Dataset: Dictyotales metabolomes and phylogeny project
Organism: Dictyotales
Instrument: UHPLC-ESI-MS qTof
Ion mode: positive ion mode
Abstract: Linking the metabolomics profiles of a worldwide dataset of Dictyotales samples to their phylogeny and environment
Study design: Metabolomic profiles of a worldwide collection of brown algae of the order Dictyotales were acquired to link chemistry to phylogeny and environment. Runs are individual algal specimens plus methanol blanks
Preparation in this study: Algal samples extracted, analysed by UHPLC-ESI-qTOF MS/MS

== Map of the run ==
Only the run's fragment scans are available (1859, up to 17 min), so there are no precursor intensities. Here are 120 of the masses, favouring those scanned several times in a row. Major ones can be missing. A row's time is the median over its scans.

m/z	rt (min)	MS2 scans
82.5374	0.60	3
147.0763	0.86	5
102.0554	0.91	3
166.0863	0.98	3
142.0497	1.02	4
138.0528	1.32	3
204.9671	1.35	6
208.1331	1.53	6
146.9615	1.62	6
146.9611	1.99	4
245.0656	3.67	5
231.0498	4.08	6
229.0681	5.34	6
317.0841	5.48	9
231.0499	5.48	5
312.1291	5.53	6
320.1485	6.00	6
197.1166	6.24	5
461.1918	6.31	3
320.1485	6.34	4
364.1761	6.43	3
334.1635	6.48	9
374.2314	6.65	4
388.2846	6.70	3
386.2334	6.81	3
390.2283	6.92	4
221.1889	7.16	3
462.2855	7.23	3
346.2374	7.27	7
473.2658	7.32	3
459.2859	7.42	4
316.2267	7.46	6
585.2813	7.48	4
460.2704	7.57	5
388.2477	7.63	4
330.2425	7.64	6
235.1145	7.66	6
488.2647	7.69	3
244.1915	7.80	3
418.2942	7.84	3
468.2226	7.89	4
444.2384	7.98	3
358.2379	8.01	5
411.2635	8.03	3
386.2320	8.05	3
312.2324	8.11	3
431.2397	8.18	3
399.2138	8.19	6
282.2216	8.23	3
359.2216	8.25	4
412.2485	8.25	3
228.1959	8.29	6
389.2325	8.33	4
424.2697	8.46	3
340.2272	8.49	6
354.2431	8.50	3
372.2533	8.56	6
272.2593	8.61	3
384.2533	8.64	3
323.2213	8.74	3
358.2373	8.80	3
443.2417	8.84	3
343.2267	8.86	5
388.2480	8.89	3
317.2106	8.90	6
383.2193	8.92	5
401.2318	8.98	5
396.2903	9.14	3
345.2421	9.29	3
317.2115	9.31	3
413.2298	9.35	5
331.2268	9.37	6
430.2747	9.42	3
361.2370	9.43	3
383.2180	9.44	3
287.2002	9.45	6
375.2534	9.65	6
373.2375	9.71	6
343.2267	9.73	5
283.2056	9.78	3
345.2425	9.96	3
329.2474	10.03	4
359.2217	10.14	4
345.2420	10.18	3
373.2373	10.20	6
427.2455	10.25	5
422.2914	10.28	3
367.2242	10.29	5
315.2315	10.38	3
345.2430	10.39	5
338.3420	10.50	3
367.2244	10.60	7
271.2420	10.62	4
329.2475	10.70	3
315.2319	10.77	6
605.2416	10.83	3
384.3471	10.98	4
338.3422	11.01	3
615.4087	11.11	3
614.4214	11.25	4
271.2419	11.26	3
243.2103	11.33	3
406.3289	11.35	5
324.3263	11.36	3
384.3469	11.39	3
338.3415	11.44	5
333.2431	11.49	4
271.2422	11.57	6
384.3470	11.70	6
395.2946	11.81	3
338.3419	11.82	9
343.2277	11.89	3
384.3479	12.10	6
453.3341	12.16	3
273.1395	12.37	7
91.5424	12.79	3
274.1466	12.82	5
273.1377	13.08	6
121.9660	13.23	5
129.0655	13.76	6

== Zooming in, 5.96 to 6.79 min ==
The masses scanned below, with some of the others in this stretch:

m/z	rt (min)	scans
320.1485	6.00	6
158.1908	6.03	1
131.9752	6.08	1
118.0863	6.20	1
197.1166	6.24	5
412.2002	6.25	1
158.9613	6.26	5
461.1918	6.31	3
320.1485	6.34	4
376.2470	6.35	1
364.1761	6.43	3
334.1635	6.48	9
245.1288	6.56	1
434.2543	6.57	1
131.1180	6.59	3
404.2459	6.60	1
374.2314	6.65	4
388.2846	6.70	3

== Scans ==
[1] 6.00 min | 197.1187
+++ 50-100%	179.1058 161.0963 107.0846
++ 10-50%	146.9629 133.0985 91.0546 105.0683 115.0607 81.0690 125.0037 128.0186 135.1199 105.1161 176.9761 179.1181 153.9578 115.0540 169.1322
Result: By mass alone: 91.0546 C7H7+. Often a marker: 91.0546 (benzyl or tropylium); isomers are possible.

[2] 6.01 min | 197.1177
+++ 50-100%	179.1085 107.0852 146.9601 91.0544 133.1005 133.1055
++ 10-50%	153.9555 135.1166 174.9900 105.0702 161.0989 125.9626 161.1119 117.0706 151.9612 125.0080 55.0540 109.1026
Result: Best ion formula, uncertain: C11H17O3+. Much of the strong signal is not assigned to this ion.

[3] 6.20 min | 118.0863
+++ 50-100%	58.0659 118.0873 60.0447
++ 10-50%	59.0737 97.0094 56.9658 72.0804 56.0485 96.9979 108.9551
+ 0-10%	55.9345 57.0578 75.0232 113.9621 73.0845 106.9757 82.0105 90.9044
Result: Composition C5H12NO2+; not identified further. (p = 1.00).
Assigned peaks: 56.0485 C3H6N+; 58.0659 C3H8N+; 60.0447 C2H6NO+; 72.0804 C4H10N+; 118.0873 C5H12NO2+ (precursor)

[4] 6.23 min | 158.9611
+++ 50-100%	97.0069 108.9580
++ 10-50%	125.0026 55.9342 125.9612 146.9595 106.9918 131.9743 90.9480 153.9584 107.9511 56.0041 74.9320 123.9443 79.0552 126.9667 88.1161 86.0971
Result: Likely inorganic or metal-containing ion. (p = 0.80)

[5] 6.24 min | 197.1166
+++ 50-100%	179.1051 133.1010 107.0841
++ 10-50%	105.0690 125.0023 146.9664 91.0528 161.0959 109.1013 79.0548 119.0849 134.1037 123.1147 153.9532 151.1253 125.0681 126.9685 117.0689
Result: Composition C11H17O3+; not identified further.

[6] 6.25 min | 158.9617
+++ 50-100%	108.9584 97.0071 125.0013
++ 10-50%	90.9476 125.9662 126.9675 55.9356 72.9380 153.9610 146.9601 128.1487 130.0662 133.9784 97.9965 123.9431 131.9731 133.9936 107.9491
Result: Likely salt cluster ion. (p = 0.80)

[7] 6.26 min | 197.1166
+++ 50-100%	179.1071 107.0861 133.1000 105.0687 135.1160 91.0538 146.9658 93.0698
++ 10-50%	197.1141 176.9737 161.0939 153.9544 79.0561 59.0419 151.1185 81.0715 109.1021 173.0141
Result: Composition C11H17O3+; not identified further. A better scan would help confirm this.

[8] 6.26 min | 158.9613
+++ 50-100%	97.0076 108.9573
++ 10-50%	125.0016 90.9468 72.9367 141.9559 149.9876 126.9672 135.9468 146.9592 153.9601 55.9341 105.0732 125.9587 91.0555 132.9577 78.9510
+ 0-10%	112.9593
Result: Likely salt cluster ion. (p = 0.80)

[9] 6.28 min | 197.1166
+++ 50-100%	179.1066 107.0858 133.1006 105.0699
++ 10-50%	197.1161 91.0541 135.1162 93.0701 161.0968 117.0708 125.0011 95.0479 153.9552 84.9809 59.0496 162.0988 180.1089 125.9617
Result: Composition C11H17O3+; not identified further. (p = 1.00).
Assigned peaks: 59.0496 C3H7O+; 91.0541 C7H7+; 93.0701 C7H9+; 105.0699 C8H9+; 107.0858 C8H11+; 117.0708 C9H9+; 133.1006 C10H13+; 135.1162 C10H15+; 161.0968 C11H13O+; 179.1066 C11H15O2+; 197.1161 C11H17O3+ (precursor)

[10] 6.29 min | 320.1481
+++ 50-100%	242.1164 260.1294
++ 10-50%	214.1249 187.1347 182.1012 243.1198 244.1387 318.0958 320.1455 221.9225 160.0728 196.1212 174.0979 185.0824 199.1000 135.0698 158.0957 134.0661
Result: Best ion formula, uncertain: C17H22NO5+.

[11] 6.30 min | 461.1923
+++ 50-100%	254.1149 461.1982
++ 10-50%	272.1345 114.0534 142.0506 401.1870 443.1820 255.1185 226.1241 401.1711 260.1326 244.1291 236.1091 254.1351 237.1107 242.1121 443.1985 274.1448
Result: Neutral losses: H2O to 443.1820, C2H4O2 to 401.1711. By mass alone: 142.0506 C6H8NO3+.

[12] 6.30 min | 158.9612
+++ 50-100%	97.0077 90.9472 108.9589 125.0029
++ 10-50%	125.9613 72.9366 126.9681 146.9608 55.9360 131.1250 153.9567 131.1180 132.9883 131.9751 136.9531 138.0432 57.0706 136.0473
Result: Likely inorganic or metal-containing ion. (p = 0.80)

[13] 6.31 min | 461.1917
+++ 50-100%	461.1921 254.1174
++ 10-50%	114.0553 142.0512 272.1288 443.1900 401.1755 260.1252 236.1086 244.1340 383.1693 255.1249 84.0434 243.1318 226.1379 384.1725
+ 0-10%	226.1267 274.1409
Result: By mass alone: 114.0553 C5H8NO2+.

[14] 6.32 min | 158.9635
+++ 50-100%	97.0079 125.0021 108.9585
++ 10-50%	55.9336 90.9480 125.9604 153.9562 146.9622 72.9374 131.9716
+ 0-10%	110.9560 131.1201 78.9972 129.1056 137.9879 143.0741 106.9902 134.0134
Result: Likely salt cluster ion. (p = 0.80)

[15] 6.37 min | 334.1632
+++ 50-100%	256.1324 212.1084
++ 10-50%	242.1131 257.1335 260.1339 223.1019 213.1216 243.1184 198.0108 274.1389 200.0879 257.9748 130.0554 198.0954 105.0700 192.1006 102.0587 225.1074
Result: Best ion formula, uncertain: C18H24NO5+. A better scan would help confirm this. Much of the strong signal is not assigned to this ion.

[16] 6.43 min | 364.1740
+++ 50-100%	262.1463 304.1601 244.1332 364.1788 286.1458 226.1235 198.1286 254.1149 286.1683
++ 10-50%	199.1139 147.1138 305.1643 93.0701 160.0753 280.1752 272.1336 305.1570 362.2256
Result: By mass alone: 93.0701 C7H9+.

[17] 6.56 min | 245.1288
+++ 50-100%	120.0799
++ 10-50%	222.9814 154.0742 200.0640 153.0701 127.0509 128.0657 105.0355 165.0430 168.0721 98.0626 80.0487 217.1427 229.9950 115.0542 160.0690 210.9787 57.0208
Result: [M+H]+ of C14H16N2O2; a weak lead is cyclo(L-Phe-D-Pro), O=C1NC(Cc2ccccc2)C(=O)N2CCCC12 or something close to it. Much of the strong signal is not assigned to this ion.

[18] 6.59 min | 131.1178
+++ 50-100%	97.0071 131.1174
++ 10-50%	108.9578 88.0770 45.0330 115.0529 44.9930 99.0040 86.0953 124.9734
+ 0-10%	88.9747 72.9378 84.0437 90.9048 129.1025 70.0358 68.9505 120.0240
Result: Best ion formula, uncertain: C6H15N2O+. Much of the strong signal is not assigned to this ion.

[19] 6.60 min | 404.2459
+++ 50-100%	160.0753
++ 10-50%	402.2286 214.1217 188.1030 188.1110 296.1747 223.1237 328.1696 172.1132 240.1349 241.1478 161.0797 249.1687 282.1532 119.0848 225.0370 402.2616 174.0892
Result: By mass alone: 119.0848 C9H11+.

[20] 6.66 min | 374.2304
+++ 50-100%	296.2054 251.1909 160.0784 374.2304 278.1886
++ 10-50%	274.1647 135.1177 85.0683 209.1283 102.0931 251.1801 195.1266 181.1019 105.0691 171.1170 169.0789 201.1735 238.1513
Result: By mass alone: 171.1170 C13H15+, 135.1177 C10H15+, 105.0691 C8H9+.

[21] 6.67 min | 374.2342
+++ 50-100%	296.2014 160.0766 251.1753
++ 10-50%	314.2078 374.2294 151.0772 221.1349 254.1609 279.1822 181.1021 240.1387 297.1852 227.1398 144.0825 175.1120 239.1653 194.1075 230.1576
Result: Best ion formula, uncertain: C22H32NO4+. A better scan would help confirm this.

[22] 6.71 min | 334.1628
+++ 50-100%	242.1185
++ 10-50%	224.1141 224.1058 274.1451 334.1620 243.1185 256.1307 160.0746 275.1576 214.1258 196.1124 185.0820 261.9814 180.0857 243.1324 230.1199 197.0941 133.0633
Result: No annotation.

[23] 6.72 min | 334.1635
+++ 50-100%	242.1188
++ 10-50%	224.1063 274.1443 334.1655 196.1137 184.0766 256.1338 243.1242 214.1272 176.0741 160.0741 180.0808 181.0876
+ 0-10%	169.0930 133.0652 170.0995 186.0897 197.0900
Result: No annotation.

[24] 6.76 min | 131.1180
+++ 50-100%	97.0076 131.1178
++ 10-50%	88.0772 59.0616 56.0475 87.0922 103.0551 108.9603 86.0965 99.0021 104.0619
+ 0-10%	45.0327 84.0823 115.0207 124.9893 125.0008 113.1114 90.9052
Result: Best ion formula, uncertain: C6H15N2O+. Much of the strong signal is not assigned to this ion.

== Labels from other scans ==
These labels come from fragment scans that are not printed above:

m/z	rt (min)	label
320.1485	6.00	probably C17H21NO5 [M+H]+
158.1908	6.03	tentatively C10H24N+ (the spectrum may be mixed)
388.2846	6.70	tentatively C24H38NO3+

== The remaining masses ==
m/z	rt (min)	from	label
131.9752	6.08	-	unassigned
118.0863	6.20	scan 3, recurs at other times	C5H12NO2+ (perhaps background, or a peak's tail)
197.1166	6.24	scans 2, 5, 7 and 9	tentatively C11H17O3+ (the spectrum may be mixed)
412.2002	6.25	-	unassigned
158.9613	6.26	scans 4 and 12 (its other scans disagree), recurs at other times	probably an inorganic or metal-containing ion (perhaps background, or a peak's tail)
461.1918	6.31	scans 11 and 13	unassigned
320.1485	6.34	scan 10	tentatively C17H22NO5+
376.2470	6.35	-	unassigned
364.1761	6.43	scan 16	unassigned
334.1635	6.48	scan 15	tentatively C18H24NO5+ (the spectrum may be mixed)
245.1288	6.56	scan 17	tentatively cyclo(L-Phe-D-Pro) or an isomer, C14H16N2O2 [M+H]+ (the spectrum may be mixed)
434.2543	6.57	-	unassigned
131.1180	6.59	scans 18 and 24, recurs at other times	tentatively C6H15N2O+ (the spectrum may be mixed) (perhaps background, or a peak's tail)
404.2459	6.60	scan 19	unassigned
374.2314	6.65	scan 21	tentatively C22H32NO4+